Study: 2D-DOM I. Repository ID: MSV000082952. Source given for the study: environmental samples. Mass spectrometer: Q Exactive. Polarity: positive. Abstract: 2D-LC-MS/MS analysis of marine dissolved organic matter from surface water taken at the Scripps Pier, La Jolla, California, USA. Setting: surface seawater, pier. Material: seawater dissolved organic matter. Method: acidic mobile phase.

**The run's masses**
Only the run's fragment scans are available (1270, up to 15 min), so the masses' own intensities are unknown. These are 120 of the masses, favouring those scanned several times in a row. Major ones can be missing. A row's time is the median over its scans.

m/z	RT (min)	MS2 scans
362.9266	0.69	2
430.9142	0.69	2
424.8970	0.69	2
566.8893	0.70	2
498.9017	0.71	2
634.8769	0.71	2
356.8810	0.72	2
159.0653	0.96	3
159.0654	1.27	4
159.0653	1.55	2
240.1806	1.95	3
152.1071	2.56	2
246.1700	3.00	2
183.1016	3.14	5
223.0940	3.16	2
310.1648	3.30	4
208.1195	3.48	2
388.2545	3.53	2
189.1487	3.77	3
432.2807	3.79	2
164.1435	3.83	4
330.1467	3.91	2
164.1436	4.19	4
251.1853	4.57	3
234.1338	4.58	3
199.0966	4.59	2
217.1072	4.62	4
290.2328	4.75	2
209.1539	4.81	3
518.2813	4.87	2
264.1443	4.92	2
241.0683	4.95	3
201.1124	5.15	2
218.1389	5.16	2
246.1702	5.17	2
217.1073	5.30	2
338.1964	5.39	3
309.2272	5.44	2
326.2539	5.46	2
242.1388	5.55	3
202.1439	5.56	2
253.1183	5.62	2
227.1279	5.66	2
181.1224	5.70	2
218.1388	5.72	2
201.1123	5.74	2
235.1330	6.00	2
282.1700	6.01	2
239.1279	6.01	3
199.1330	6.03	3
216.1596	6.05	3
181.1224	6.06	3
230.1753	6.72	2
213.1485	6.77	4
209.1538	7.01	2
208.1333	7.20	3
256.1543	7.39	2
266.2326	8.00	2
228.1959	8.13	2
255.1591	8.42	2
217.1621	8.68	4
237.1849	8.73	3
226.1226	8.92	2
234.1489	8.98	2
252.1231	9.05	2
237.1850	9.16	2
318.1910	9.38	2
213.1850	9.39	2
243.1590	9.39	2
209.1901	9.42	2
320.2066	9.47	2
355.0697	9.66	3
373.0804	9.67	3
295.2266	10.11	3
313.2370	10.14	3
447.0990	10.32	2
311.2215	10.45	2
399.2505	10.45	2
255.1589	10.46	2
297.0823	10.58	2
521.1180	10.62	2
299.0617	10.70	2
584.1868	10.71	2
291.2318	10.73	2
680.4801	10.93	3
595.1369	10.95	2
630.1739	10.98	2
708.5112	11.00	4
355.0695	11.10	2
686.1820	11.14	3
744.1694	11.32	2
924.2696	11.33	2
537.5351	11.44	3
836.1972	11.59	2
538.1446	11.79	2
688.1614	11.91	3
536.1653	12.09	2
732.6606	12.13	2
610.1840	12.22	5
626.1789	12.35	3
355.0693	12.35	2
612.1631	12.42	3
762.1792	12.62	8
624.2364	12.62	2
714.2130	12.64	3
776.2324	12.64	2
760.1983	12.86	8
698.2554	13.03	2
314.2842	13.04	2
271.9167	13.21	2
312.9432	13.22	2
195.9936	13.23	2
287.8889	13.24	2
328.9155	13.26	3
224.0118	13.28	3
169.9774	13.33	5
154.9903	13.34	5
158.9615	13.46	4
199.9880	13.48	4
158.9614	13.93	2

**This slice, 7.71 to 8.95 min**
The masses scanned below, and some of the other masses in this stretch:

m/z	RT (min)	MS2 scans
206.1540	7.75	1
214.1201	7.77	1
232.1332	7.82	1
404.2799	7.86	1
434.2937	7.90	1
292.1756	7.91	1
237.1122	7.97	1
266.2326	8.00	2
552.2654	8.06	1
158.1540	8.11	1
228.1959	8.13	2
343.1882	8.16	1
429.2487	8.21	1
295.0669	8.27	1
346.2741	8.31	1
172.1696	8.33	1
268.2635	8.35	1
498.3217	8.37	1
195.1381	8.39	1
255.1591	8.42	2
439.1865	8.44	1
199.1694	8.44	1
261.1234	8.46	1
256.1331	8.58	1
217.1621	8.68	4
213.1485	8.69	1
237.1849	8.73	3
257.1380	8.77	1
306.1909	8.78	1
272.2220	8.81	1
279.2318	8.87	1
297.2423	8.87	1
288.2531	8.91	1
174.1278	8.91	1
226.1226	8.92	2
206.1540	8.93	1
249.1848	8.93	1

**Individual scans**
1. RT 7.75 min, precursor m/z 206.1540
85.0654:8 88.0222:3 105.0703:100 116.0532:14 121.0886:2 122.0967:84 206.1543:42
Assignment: C13H20NO+; most likely C13H19NO as [M+H]+. No structure assigned. Class: Fatty Acyls.
Annotated peaks:
- m/z 206.1543 C13H20NO+ precursor
- m/z 122.0967 C8H12N+
- m/z 105.0703 C8H9+
- m/z 85.0654 C5H9O+
Ranked candidates for C13H19NO [M+H]+:
- N-(2-phenylethyl)pentanamide, CCCCC(=O)NCCc1ccccc1 0.19
- 3-methyl-n-(2-phenylethyl)butanamide, CC(C)CC(=O)NCCc1ccccc1 0.19
- 2-Methylbutyric acid 2-phenylethylamide, CCC(C)C(=O)NCCc1ccccc1 0.03
- none of these 0.59

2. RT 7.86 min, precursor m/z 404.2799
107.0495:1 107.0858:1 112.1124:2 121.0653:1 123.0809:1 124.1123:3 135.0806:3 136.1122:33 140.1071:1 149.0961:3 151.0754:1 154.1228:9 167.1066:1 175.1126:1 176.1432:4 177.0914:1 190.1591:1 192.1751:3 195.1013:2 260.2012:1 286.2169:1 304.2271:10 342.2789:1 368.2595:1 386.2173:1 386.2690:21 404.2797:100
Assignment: Ion formula C24H38NO4+; adduct and structure open.
Annotated peaks:
- m/z 404.2797 C24H38NO4+ precursor
- m/z 386.2690 C24H36NO3+
- m/z 304.2271 C19H30NO2+
- m/z 195.1013 C11H15O3+
- m/z 192.1751 C13H22N+
- m/z 176.1432 C12H18N+
- m/z 154.1228 C9H16NO+
- m/z 149.0961 C10H13O+
- m/z 136.1122 C9H14N+
- m/z 135.0806 C9H11O+
- m/z 124.1123 C8H14N+
- m/z 112.1124 C7H14N+

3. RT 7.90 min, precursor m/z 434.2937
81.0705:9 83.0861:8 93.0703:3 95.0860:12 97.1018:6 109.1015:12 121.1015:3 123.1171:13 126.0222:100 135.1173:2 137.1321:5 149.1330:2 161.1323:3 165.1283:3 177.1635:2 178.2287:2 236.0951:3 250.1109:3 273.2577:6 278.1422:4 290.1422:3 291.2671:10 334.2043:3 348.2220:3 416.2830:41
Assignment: Tentatively the lipid FA 20:1;O amide of taurine (C22H43NO5S, [M+H]+).
Annotated peaks:
- m/z 416.2830 C22H42NO4S+
- m/z 278.1422 C12H24NO4S+
- m/z 273.2577 C20H33+
- m/z 137.1321 C10H17+
- m/z 126.0222 C2H8NO3S+
- m/z 123.1171 C9H15+
- m/z 109.1015 C8H13+
- m/z 97.1018 C7H13+
- m/z 95.0860 C7H11+
- m/z 83.0861 C6H11+
- m/z 81.0705 C6H9+

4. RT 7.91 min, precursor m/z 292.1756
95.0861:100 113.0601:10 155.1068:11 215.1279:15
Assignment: Ion formula C13H26NO6+; adduct and structure open. Class: Carboxylic acids and derivatives.
Annotated peaks:
- m/z 215.1279 C11H19O4+
- m/z 155.1068 C9H15O2+
- m/z 113.0601 C6H9O2+
- m/z 95.0861 C7H11+

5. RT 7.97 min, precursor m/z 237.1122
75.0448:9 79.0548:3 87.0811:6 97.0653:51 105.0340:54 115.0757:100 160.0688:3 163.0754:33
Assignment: C13H17O4+; most likely C13H16O4 as [M+H]+. No structure assigned. Class: Benzene and substituted derivatives.
Annotated peaks:
- m/z 163.0754 C10H11O2+
- m/z 115.0757 C6H11O2+
- m/z 105.0340 C7H5O+
- m/z 97.0653 C6H9O+
- m/z 87.0811 C5H11O+
- m/z 75.0448 C3H7O2+

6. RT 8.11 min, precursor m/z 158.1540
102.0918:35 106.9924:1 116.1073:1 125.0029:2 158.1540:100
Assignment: C9H20NO+; most likely C9H19NO as [M+H]+. No structure assigned.
Annotated peaks:
- m/z 158.1540 C9H20NO+ precursor
- m/z 102.0918 C5H12NO+

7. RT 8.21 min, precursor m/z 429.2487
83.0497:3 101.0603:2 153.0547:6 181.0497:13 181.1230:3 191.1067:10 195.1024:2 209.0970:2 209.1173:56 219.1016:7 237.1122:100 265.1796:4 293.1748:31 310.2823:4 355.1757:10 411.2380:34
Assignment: Ion formula C22H37O8+; adduct and structure open.
Annotated peaks:
- m/z 411.2380 C22H35O7+
- m/z 355.1757 C18H27O7+
- m/z 293.1748 C17H25O4+
- m/z 237.1122 C13H17O4+
- m/z 219.1016 C13H15O3+
- m/z 209.1173 C12H17O3+
- m/z 191.1067 C12H15O2+
- m/z 181.0497 C9H9O4+
- m/z 153.0547 C8H9O3+

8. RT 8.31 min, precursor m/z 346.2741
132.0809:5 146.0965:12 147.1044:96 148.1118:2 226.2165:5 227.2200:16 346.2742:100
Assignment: Formula candidates: C22H36NO2+, score 0.89. The first would be C22H35NO2 as [M+H]+. Assuming C22H36NO2+: fragments: 226.2165 C14H28NO+, 146.0965 C10H12N+, 132.0809 C9H10N+. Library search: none.

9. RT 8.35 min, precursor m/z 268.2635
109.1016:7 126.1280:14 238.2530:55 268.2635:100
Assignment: Ion formula C17H34NO+; adduct and structure open.
Annotated peaks:
- m/z 268.2635 C17H34NO+ precursor
- m/z 238.2530 C16H32N+
- m/z 126.1280 C8H16N+
- m/z 109.1016 C8H13+

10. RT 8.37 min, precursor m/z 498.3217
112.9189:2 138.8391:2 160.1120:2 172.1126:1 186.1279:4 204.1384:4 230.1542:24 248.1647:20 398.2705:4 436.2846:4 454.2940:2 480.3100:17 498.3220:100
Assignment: Ion formula C30H44NO5+; adduct and structure open.
Annotated peaks:
- m/z 498.3220 C30H44NO5+ precursor
- m/z 480.3100 C30H42NO4+
- m/z 436.2846 C28H38NO3+
- m/z 398.2705 C25H36NO3+
- m/z 248.1647 C15H22NO2+
- m/z 230.1542 C15H20NO+
- m/z 204.1384 C13H18NO+
- m/z 186.1279 C13H16N+
- m/z 172.1126 C12H14N+
- m/z 160.1120 C11H14N+

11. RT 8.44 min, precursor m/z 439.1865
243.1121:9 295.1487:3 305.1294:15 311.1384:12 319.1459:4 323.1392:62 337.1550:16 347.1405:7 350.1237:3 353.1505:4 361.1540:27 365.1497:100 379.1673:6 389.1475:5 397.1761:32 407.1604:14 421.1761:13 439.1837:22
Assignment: C24H27N2O6+; most likely C24H26N2O6 as [M+H]+. No structure assigned.
Annotated peaks:
- m/z 439.1837 C24H27N2O6+ precursor
- m/z 421.1761 C24H25N2O5+
- m/z 407.1604 C23H23N2O5+
- m/z 397.1761 C22H25N2O5+
- m/z 379.1673 C22H23N2O4+
- m/z 365.1497 C21H21N2O4+
- m/z 361.1540 C22H21N2O3+
- m/z 353.1505 C20H21N2O4+
- m/z 347.1405 C21H19N2O3+
- m/z 337.1550 C20H21N2O3+
- m/z 323.1392 C19H19N2O3+
- m/z 319.1459 C20H19N2O2+
- m/z 311.1384 C18H19N2O3+
- m/z 305.1294 C19H17N2O2+

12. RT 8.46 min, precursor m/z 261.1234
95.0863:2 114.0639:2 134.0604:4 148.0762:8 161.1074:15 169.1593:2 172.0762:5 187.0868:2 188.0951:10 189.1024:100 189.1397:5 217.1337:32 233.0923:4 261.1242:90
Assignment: Ion formula C14H17N2O3+; adduct and structure open. Class: Azoles.
Annotated peaks:
- m/z 261.1242 C14H17N2O3+ precursor
- m/z 233.0923 C12H13N2O3+
- m/z 217.1337 C13H17N2O+
- m/z 189.1397 C12H17N2+
- m/z 189.1024 C11H13N2O+
- m/z 172.0762 C11H10NO+
- m/z 161.1074 C10H13N2+
- m/z 148.0762 C9H10NO+

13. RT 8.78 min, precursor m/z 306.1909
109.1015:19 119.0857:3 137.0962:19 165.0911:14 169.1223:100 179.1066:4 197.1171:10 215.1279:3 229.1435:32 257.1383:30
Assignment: Ion formula C14H28NO6+; adduct and structure open. Class: Fatty Acyls.
Annotated peaks:
- m/z 257.1383 C13H21O5+
- m/z 229.1435 C12H21O4+
- m/z 197.1171 C11H17O3+
- m/z 179.1066 C11H15O2+
- m/z 169.1223 C10H17O2+
- m/z 165.0911 C10H13O2+
- m/z 137.0962 C9H13O+
- m/z 109.1015 C8H13+

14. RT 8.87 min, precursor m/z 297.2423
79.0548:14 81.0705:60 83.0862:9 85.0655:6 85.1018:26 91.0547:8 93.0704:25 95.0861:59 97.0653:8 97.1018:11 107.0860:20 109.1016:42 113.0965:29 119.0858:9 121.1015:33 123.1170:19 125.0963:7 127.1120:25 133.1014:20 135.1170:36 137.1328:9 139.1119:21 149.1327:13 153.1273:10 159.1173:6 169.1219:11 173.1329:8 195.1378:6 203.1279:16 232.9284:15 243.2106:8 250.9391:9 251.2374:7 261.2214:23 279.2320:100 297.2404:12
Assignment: Ion formula C18H33O3+; adduct and structure open.
Annotated peaks:
- m/z 297.2404 C18H33O3+ precursor
- m/z 279.2320 C18H31O2+
- m/z 261.2214 C18H29O+
- m/z 251.2374 C17H31O+
- m/z 243.2106 C18H27+
- m/z 195.1378 C12H19O2+
- m/z 169.1219 C10H17O2+
- m/z 159.1173 C12H15+
- m/z 153.1273 C10H17O+
- m/z 149.1327 C11H17+
- m/z 139.1119 C9H15O+
- m/z 137.1328 C10H17+
- m/z 135.1170 C10H15+
- m/z 133.1014 C10H13+
- m/z 127.1120 C8H15O+
- m/z 125.0963 C8H13O+
- m/z 123.1170 C9H15+
- m/z 121.1015 C9H13+
- m/z 119.0858 C9H11+
- m/z 113.0965 C7H13O+
- m/z 109.1016 C8H13+
- m/z 107.0860 C8H11+
- m/z 97.1018 C7H13+
- m/z 97.0653 C6H9O+
- m/z 95.0861 C7H11+
- m/z 93.0704 C7H9+
- m/z 91.0547 C7H7+
- m/z 85.1018 C6H13+
- m/z 85.0655 C5H9O+
- m/z 83.0862 C6H11+
- m/z 81.0705 C6H9+
- m/z 79.0548 C6H7+

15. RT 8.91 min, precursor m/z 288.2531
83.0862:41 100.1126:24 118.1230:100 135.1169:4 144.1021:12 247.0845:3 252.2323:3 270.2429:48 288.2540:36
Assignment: C16H34NO3+; most likely C16H33NO3 as [M+H]+. No structure assigned. Class: Fatty Acyls.
Annotated peaks:
- m/z 288.2540 C16H34NO3+ precursor
- m/z 270.2429 C16H32NO2+
- m/z 144.1021 C7H14NO2+
- m/z 118.1230 C6H16NO+
- m/z 100.1126 C6H14N+
- m/z 83.0862 C6H11+

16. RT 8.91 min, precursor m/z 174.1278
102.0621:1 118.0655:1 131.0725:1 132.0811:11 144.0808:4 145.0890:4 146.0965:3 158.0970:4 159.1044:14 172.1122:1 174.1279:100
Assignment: [M+H]+ of 2,2,4-Trimethyl-1,2-dihydroquinoline (C12H15N); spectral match. CC1=CC(C)(C)Nc2ccccc21. Belongs to Organoheterocyclic compounds / Quinolines and derivatives.
Annotated peaks:
- m/z 174.1279 C12H16N+ precursor
- m/z 159.1044 C11H13N+•
- m/z 158.0970 C11H12N+
- m/z 145.0890 C10H11N+•
- m/z 144.0808 C10H10N+
- m/z 132.0811 C9H10N+
- m/z 118.0655 C8H8N+

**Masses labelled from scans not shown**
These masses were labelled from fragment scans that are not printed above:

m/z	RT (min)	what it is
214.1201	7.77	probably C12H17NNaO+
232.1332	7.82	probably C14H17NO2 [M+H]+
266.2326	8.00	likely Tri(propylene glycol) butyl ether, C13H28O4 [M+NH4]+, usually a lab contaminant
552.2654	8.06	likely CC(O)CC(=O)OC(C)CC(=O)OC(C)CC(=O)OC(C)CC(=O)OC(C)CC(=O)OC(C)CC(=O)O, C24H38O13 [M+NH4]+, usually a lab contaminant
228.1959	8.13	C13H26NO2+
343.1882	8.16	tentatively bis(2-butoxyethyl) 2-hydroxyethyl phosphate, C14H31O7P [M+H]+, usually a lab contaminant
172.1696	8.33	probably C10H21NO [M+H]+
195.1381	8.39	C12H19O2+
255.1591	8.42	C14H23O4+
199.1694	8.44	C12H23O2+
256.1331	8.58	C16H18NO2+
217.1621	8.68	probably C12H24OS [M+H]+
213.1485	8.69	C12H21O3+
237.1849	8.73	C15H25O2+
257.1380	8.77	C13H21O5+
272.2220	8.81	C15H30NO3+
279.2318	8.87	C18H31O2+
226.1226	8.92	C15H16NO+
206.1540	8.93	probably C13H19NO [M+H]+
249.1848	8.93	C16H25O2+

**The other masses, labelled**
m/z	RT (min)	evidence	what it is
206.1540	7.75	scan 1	probably C13H19NO [M+H]+
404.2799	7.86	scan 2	C24H38NO4+
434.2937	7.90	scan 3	tentatively FA 20:1;O amide of taurine, C22H43NO5S [M+H]+
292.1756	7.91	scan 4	C13H26NO6+
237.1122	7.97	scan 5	probably C13H16O4 [M+H]+
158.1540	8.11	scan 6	probably C9H19NO [M+H]+
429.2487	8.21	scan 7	C22H37O8+
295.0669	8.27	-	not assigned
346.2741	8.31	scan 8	not assigned
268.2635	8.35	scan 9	C17H34NO+
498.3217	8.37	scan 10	C30H44NO5+
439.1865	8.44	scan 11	probably C24H26N2O6 [M+H]+
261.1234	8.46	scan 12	C14H17N2O3+
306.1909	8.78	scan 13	C14H28NO6+
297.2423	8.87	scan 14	C18H33O3+
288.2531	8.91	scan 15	probably C16H33NO3 [M+H]+
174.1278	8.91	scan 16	putatively 2,2,4-Trimethyl-1,2-dihydroquinoline, C12H15N [M+H]+, usually a lab contaminant